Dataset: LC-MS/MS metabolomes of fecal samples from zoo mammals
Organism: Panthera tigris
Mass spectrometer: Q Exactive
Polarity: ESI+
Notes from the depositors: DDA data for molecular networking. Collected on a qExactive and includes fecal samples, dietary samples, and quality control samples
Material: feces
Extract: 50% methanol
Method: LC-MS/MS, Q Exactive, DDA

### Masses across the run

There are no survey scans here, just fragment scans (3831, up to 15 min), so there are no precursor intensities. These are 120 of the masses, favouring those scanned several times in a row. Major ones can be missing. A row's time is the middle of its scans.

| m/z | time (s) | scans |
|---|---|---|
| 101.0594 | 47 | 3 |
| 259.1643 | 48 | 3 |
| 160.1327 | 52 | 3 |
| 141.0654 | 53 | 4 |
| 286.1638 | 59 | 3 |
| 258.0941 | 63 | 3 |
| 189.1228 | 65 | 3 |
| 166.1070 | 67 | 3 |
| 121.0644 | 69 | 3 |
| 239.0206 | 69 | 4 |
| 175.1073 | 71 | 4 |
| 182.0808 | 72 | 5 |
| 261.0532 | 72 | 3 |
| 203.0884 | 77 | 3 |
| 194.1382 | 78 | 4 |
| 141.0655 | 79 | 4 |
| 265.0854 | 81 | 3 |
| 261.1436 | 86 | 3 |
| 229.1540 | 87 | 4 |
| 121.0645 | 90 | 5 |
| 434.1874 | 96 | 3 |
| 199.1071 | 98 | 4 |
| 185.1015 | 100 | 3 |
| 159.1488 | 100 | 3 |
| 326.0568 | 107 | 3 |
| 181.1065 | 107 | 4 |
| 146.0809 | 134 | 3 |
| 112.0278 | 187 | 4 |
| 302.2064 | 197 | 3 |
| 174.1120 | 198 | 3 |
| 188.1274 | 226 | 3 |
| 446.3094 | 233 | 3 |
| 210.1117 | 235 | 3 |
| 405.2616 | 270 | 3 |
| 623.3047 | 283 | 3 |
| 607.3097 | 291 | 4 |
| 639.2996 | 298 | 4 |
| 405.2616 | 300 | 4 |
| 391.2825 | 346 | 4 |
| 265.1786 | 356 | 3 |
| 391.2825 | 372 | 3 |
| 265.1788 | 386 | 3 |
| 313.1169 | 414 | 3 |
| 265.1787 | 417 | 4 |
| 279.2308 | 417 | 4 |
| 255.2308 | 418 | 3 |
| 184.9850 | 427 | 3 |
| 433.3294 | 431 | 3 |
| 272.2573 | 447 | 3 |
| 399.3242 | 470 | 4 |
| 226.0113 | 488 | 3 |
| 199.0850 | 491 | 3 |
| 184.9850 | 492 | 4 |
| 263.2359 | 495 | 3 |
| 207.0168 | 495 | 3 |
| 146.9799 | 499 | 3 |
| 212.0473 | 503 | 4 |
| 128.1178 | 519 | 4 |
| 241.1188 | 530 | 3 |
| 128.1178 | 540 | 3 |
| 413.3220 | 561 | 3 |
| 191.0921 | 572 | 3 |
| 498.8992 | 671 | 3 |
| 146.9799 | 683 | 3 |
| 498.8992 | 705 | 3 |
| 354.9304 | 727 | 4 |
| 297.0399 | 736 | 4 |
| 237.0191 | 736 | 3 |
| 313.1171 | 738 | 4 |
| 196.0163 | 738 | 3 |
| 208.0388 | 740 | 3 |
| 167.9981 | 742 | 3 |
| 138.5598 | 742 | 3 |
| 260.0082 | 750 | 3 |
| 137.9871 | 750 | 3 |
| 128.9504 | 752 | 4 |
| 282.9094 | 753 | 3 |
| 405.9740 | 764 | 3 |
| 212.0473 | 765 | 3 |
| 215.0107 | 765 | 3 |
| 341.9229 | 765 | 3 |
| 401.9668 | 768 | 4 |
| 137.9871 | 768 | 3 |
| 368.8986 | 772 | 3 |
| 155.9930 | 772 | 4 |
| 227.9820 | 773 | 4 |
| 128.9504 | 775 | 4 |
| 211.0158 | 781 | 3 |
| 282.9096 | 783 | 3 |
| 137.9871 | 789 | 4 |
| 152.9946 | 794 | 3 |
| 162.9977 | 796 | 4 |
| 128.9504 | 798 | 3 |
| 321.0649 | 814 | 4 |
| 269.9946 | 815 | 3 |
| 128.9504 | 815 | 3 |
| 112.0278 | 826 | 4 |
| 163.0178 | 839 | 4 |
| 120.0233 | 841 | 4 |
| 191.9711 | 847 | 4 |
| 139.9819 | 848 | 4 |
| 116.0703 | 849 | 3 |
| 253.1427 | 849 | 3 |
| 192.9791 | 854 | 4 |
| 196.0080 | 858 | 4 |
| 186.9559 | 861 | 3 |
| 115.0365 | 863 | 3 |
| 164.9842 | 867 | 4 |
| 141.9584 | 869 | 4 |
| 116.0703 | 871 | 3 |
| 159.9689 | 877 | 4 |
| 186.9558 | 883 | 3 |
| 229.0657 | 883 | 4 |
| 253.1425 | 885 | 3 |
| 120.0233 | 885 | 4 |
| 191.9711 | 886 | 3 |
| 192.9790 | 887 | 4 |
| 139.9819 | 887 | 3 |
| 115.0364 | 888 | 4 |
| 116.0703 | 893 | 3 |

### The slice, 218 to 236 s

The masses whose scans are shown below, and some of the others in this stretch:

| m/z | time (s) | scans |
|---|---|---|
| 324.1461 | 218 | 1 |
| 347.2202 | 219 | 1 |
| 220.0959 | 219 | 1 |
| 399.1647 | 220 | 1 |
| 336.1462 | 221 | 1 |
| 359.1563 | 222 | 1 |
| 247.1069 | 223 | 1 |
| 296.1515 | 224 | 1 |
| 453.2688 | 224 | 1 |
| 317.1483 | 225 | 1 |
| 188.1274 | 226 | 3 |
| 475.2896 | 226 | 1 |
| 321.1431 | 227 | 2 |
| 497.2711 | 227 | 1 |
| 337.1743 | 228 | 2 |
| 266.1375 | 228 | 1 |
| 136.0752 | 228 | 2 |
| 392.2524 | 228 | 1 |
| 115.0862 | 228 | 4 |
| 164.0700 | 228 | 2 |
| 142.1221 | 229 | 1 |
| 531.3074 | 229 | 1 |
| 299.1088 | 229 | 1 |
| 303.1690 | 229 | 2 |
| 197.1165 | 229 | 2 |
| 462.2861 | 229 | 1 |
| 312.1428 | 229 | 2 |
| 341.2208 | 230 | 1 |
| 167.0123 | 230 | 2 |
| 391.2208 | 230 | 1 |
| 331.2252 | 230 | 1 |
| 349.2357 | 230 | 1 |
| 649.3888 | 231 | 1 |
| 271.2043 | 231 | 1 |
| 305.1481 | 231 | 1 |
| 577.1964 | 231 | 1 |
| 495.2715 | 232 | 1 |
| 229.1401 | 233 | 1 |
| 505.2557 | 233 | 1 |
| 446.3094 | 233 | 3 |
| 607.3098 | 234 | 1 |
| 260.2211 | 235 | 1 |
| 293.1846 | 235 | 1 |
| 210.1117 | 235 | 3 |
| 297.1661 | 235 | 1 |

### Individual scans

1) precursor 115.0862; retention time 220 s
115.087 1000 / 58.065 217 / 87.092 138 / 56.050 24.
[M+H]+ of C5H10N2O; best candidate, uncertain: 1,3-Dimethyl-2-imidazolidinone, CN1CCN(C)C1=O.
Peaks:
56.050 = C3H6N+ (C2H5NO lost)
58.065 = C3H8N+ (C2H3NO lost)
87.092 = C4H11N2+ (CO lost)
115.087 = C5H11N2O+ (precursor)
Structure candidates for C5H10N2O [M+H]+, most likely first:
1,3-Dimethyl-2-imidazolidinone, CN1CCN(C)C1=O 0.68
1-methylpiperazin-2-one, CN1CCNCC1=O 0.07
not listed 0.25

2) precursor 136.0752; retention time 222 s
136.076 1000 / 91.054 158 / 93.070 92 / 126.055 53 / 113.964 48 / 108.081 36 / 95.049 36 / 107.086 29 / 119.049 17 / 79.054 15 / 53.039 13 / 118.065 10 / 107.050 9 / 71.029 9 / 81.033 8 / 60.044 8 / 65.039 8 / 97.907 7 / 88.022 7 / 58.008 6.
The ion is C8H10NO+.
Peaks:
53.039 = C4H5+ (C4H5NO lost)
60.044 = C2H6NO+ (C6H4 lost)
65.039 = C5H5+ (C3H5NO lost)
79.054 = C6H7+ (C2H3NO lost)
81.033 = C5H5O+ (C3H5N lost)
91.054 = C7H7+ (CH3NO lost)
93.070 = C7H9+ (HNCO lost)
95.049 = C6H7O+ (C2H3N lost)
107.050 = C7H7O+ (CH3N lost)
108.081 = C7H10N+ (CO lost)
118.065 = C8H8N+ (H2O lost)
119.049 = C8H7O+ (NH3 lost)
136.076 = C8H10NO+ (precursor)

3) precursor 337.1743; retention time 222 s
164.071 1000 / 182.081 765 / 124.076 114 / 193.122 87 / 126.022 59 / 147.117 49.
C17H25N2O5+; most likely C17H24N2O5 as [M+H]+. No structure assigned. A better scan would help confirm this.
Peaks:
124.076 = C7H10NO+
147.117 = C11H15+ (C6H10N2O5 lost)
164.071 = C9H10NO2+ (C8H15NO3 lost)
182.081 = C9H12NO3+ (C8H13NO2 lost)
193.122 = C12H17O2+ (C5H8N2O3 lost)

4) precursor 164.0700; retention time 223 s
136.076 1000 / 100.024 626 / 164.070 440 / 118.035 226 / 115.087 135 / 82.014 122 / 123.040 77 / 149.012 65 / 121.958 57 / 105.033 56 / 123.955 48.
The ion is C9H10NO2+. Another ion of the same compound would help confirm this.

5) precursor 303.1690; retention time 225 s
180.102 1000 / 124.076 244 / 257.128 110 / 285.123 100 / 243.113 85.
Ion formula probably C17H23N2O3+.
Peaks:
124.076 = C7H10NO+ (C10H13NO2 lost)
180.102 = C10H14NO2+ (C7H9NO lost)
243.113 = C14H15N2O2+ (C3H8O lost)
257.128 = C15H17N2O2+ (C2H6O lost)

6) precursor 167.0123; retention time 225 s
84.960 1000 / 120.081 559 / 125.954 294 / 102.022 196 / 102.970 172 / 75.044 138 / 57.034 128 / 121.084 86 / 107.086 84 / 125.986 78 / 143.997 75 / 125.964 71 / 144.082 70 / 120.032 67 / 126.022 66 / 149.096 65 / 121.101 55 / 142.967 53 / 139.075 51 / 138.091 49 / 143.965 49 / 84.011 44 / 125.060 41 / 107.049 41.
Reads as calcium adduct ion (CaC5H7N2O2+). A better scan would help confirm this.

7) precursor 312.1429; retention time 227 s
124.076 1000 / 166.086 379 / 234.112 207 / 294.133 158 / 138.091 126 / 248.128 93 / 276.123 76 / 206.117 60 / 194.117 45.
The ion is C15H22NO6+.
Peaks:
124.076 = C7H10NO+ (C8H12O5 lost)
138.091 = C8H12NO+ (C7H10O5 lost)
166.086 = C9H12NO2+ (C6H10O4 lost)
194.117 = C11H16NO2+ (C4H6O4 lost)
206.117 = C12H16NO2+ (C3H6O4 lost)
234.112 = C13H16NO3+ (C2H6O3 lost)
248.128 = C14H18NO3+ (CH2O2 + H2O lost)
276.123 = C15H18NO4+ (2 H2O lost)
294.133 = C15H20NO5+ (H2O lost)

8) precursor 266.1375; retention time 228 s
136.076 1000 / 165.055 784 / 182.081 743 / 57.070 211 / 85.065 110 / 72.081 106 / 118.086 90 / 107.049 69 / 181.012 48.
The ion is C14H20NO4+. Likely class: Carboxylic acids and derivatives.
Peaks:
57.070 = C4H9+
72.081 = C4H10N+ (C10H10O4 lost)
85.065 = C5H9O+ (C9H11NO3 lost)
107.049 = C7H7O+ (C7H13NO3 lost)
118.086 = C5H12NO2+ (C9H8O2 lost)
136.076 = C8H10NO+ (C6H10O3 lost)
165.055 = C9H9O3+ (C5H11NO lost)
182.081 = C9H12NO3+ (C5H8O lost)

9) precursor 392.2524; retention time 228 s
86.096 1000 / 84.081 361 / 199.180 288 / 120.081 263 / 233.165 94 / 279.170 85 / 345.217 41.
C21H34N3O4+; most likely C21H33N3O4 as [M+H]+. No structure assigned.
Peaks:
84.081 = C5H10N+
86.096 = C5H12N+
120.081 = C8H10N+
199.180 = C11H23N2O+ (C10H11NO3 lost)
233.165 = C14H21N2O+ (C7H13NO3 lost)
279.170 = C15H23N2O3+ (C6H11NO lost)
345.217 = C20H29N2O3+ (CH5NO lost)
Structure candidates for C21H33N3O4 [M+H]+, most likely first:
Ile-Phe-Ile, CCC(C)C(N)C(=O)NC(Cc1ccccc1)C(=O)NC(C(=O)O)C(C)CC 0.09
Leu-Phe-Ile, CCC(C)C(NC(=O)C(Cc1ccccc1)NC(=O)C(N)CC(C)C)C(=O)O 0.07
Leu-Phe-Leu, CC(C)CC(N)C(=O)NC(Cc1ccccc1)C(=O)NC(CC(C)C)C(=O)O 0.05
Ile-Phe-Leu, CCC(C)C(N)C(=O)NC(Cc1ccccc1)C(=O)NC(CC(C)C)C(=O)O 0.03
not listed 0.76

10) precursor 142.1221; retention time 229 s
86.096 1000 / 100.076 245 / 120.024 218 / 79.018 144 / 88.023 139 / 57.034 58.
The ion is C8H16NO+.
Peaks:
57.034 = C3H5O+ (C5H11N lost)
86.096 = C5H12N+ (C3H4O lost)
100.076 = C5H10NO+ (C3H6 lost)

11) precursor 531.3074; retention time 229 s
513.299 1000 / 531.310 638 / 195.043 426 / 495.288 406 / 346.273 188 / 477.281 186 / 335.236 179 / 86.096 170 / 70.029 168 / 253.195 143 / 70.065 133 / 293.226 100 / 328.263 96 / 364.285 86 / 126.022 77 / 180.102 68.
Ion formula probably C26H47N2O7S+. The call may need more than this one scan.
Peaks:
70.029 = C3H4NO+
70.065 = C4H8N+
86.096 = C5H12N+
126.022 = C2H8NO3S+
180.102 = C10H14NO2+
253.195 = C19H25+
293.226 = C14H33N2O2S+
328.263 = C22H34NO+
346.273 = C22H36NO2+ (C4H11NO5S lost)
364.285 = C22H38NO3+ (C4H9NO4S lost)
495.288 = C26H43N2O5S+ (2 H2O lost)
513.299 = C26H45N2O6S+ (H2O lost)
531.310 = C26H47N2O7S+ (precursor)
Structure candidates for C26H43NO7S [M+NH4]+, most likely first:
CC(CCC(=O)NCCS(=O)(=O)O)C1CCC2C3C(=O)C(O)C4CC(O)CCC4(C)C3CCC12C (in silico) 0.06
7-oxo-taurodeoxycholate, CC(CCC(=O)NCCS(=O)(=O)O)C1CCC2C3C(=O)CC4CC(O)CCC4(C)C3CC(O)C12C 0.06
not listed 0.88

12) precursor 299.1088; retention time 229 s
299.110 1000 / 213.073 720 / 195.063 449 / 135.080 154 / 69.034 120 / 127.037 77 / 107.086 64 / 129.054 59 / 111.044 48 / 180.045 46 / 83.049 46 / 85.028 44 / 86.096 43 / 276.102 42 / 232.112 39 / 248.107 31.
[M+Na]+ of C12H20O7, probably 3R-[3R-(3R-Hydroxybutyryloxy)-butyryloxy)buteric acid, CC(O)CC(=O)OC(C)CC(=O)OC(C)CC(=O)O.
Peaks:
69.034 = C4H5O+
83.049 = C5H7O+
85.028 = C4H5O2+
107.086 = C8H11+ (C4H9NaO7 lost)
111.044 = C6H7O2+ (C6H13NaO5 lost)
127.037 = C4H8NaO3+ (C8H12O4 lost)
129.054 = C6H9O3+ (C6H11NaO4 lost)
135.080 = C9H11O+
195.063 = C8H12NaO4+ (C4H8O3 lost)
213.073 = C8H14NaO5+ (C4H6O2 lost)
299.110 = C12H20NaO7+ (precursor)
Structure candidates for C12H20O7 [M+Na]+, most likely first:
3R-[3R-(3R-Hydroxybutyryloxy)-butyryloxy)buteric acid, CC(O)CC(=O)OC(C)CC(=O)OC(C)CC(=O)O 0.70
not listed 0.30

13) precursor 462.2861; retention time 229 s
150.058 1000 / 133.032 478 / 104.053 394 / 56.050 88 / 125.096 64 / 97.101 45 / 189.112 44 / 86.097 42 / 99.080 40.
Ion formula probably C23H44NO6S+.
Peaks:
56.050 = C3H6N+
86.097 = C5H12N+
97.101 = C7H13+
99.080 = C6H11O+
104.053 = C4H10NS+
125.096 = C8H13O+
133.032 = C5H9O2S+
150.058 = C5H12NO2S+
189.112 = C9H17O4+

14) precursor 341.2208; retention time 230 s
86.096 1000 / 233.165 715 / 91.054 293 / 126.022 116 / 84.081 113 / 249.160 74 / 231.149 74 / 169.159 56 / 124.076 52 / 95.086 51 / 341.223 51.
The ion is C21H29N2O2+.
Peaks:
84.081 = C5H10N+
86.096 = C5H12N+
91.054 = C7H7+
95.086 = C7H11+
124.076 = C7H10NO+
169.159 = C11H21O+ (C10H8N2O lost)
231.149 = C14H19N2O+ (C7H10O lost)
233.165 = C14H21N2O+ (C7H8O lost)
249.160 = C14H21N2O2+ (C7H8 lost)
341.223 = C21H29N2O2+ (precursor)

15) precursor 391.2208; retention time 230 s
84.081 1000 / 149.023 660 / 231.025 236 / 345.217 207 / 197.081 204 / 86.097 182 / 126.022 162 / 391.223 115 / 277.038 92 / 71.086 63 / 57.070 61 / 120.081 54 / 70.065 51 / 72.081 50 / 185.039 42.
Ion formula probably C21H31N2O5+.
Peaks:
57.070 = C4H9+
70.065 = C4H8N+
71.086 = C5H11+
72.081 = C4H10N+
84.081 = C5H10N+
86.097 = C5H12N+
120.081 = C8H10N+
149.023 = C8H5O3+
197.081 = C10H13O4+ (C11H18N2O lost)
345.217 = C20H29N2O3+ (CH2O2 lost)
391.223 = C21H31N2O5+ (precursor)

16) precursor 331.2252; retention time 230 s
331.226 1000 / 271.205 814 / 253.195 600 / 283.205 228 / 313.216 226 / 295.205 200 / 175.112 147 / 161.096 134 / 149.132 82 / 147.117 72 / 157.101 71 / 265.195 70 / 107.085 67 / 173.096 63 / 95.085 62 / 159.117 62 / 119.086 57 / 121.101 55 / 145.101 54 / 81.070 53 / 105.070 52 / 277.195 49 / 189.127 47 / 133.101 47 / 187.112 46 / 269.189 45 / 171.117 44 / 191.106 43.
The ion is C21H31O3+.
Peaks:
81.070 = C6H9+
95.085 = C7H11+
105.070 = C8H9+
107.085 = C8H11+
119.086 = C9H11+
121.101 = C9H13+
133.101 = C10H13+ (C11H18O3 lost)
145.101 = C11H13+ (C10H18O3 lost)
147.117 = C11H15+ (C10H16O3 lost)
149.132 = C11H17+ (C10H14O3 lost)
157.101 = C12H13+ (C9H18O3 lost)
159.117 = C12H15+ (C9H16O3 lost)
161.096 = C11H13O+ (C10H18O2 lost)
171.117 = C13H15+ (C8H16O3 lost)
173.096 = C12H13O+ (C9H18O2 lost)
175.112 = C12H15O+ (C9H16O2 lost)
187.112 = C13H15O+ (C8H16O2 lost)
189.127 = C13H17O+ (C8H14O2 lost)
191.106 = C12H15O2+ (C9H16O lost)
253.195 = C19H25+ (C2H6O3 lost)
265.195 = C20H25+
269.189 = C19H25O+ (C2H6O2 lost)
271.205 = C19H27O+ (C2H4O2 lost)
277.195 = C21H25+ (3 H2O lost)
283.205 = C20H27O+ (CH4O2 lost)
295.205 = C21H27O+ (2 H2O lost)
313.216 = C21H29O2+ (H2O lost)
331.226 = C21H31O3+ (precursor)

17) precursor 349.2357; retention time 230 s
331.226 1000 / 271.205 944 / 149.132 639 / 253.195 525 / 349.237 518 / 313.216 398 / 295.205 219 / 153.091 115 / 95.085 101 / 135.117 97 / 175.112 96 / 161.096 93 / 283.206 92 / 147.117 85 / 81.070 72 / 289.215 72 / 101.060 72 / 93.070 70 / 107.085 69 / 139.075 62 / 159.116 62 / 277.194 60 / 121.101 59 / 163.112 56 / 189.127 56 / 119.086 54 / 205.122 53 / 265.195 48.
C21H33O4+; most likely C21H32O4 as [M+H]+. No structure assigned. Likely class: Steroids and steroid derivatives.
Peaks:
81.070 = C6H9+
93.070 = C7H9+
95.085 = C7H11+
101.060 = C5H9O2+
107.085 = C8H11+
119.086 = C9H11+
121.101 = C9H13+
135.117 = C10H15+
139.075 = C8H11O2+
147.117 = C11H15+
149.132 = C11H17+
153.091 = C9H13O2+ (C12H20O2 lost)
159.116 = C12H15+ (C9H18O4 lost)
161.096 = C11H13O+ (C10H20O3 lost)
163.112 = C11H15O+ (C10H18O3 lost)
175.112 = C12H15O+ (C9H18O3 lost)
189.127 = C13H17O+ (C8H16O3 lost)
205.122 = C13H17O2+ (C8H16O2 lost)
253.195 = C19H25+
265.195 = C20H25+
271.205 = C19H27O+ (C2H6O3 lost)
283.206 = C20H27O+
289.215 = C19H29O2+ (C2H4O2 lost)
295.205 = C21H27O+ (3 H2O lost)
313.216 = C21H29O2+ (2 H2O lost)
331.226 = C21H31O3+ (H2O lost)
349.237 = C21H33O4+ (precursor)

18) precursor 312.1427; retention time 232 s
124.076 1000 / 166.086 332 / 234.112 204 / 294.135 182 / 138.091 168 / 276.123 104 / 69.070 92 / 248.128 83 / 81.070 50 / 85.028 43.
The ion is C15H22NO6+.
Peaks:
69.070 = C5H9+
81.070 = C6H9+
85.028 = C4H5O2+
124.076 = C7H10NO+ (C8H12O5 lost)
138.091 = C8H12NO+ (C7H10O5 lost)
166.086 = C9H12NO2+ (C6H10O4 lost)
234.112 = C13H16NO3+ (C2H6O3 lost)
248.128 = C14H18NO3+ (CH2O2 + H2O lost)
276.123 = C15H18NO4+ (2 H2O lost)

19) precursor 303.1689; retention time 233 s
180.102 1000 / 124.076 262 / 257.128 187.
Ion formula probably C17H23N2O3+.
Peaks:
124.076 = C7H10NO+ (C10H13NO2 lost)
180.102 = C10H14NO2+ (C7H9NO lost)
257.128 = C15H17N2O2+ (C2H6O lost)

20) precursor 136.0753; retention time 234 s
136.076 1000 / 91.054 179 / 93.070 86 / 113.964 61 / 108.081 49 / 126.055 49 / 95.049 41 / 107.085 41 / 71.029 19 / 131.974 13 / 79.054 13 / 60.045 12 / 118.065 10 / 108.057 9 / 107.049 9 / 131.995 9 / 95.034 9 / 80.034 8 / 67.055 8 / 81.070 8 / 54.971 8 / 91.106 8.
The ion is C8H10NO+.
Peaks:
60.045 = C2H6NO+ (C6H4 lost)
67.055 = C5H7+ (C3H3NO lost)
79.054 = C6H7+ (C2H3NO lost)
81.070 = C6H9+ (C2HNO lost)
91.054 = C7H7+ (CH3NO lost)
93.070 = C7H9+ (HNCO lost)
95.049 = C6H7O+ (C2H3N lost)
107.049 = C7H7O+ (CH3N lost)
108.081 = C7H10N+ (CO lost)
118.065 = C8H8N+ (H2O lost)
136.076 = C8H10NO+ (precursor)

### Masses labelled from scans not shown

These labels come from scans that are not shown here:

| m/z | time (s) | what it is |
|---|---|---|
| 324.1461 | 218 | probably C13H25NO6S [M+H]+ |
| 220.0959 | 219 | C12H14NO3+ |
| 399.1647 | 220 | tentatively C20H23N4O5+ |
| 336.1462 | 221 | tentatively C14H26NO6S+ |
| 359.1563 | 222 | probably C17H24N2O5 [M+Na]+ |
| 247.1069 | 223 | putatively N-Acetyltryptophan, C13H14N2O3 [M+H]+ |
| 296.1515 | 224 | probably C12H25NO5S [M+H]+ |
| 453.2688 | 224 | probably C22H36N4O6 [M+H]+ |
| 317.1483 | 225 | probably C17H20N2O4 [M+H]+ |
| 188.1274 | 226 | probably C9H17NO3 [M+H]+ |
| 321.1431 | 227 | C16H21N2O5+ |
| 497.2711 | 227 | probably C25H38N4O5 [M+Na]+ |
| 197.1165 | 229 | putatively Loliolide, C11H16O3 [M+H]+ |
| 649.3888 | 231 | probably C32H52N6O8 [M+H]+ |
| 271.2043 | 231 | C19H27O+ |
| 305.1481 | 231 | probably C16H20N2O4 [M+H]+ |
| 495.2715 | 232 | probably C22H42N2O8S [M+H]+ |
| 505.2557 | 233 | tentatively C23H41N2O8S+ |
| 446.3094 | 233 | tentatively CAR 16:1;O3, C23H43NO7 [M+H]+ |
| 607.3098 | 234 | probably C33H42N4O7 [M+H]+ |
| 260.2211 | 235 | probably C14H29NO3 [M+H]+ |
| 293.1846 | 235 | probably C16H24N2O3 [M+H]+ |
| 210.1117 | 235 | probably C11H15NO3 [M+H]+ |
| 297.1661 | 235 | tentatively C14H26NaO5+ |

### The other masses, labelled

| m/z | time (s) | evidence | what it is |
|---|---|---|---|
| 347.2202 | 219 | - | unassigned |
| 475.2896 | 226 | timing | probably [M+H]+ of the molecule that gives 497.2711 (C25H38N4O5) |
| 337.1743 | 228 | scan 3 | probably C17H24N2O5 [M+H]+ |
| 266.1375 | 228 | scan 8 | C14H20NO4+ |
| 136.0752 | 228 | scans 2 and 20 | C8H10NO+ |
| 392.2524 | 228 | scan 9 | probably C21H33N3O4 [M+H]+ |
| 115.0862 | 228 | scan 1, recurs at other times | tentatively 1,3-Dimethyl-2-imidazolidinone, C5H10N2O [M+H]+ (perhaps background, or a peak's tail) |
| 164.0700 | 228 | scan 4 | probably C9H10NO2+ |
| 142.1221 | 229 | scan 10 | C8H16NO+ |
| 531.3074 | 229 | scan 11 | tentatively C26H47N2O7S+ |
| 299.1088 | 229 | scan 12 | likely 3R-[3R-(3R-Hydroxybutyryloxy)-butyryloxy)buteric acid, C12H20O7 [M+Na]+ |
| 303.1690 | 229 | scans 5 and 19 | tentatively C17H23N2O3+ |
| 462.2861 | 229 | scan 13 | tentatively C23H44NO6S+ |
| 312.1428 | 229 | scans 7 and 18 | C15H22NO6+ |
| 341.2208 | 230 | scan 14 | C21H29N2O2+ |
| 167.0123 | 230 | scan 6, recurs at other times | probably a calcium adduct ion (perhaps background, or a peak's tail) |
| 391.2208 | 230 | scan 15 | tentatively C21H31N2O5+ |
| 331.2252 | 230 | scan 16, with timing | probably [M+H-H2O]+ of the molecule that gives 349.2357 (C21H32O4) |
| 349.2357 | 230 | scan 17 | probably C21H32O4 [M+H]+ |
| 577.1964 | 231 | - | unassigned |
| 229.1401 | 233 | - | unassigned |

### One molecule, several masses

- At 227 s, 2 masses probably come from one molecule, C25H38N4O5: 497.2711 [M+Na]+ and 475.2896 [M+H]+.
- At 230 s, 2 masses probably come from one molecule, C21H32O4: 349.2357 [M+H]+ and 331.2252 [M+H-H2O]+.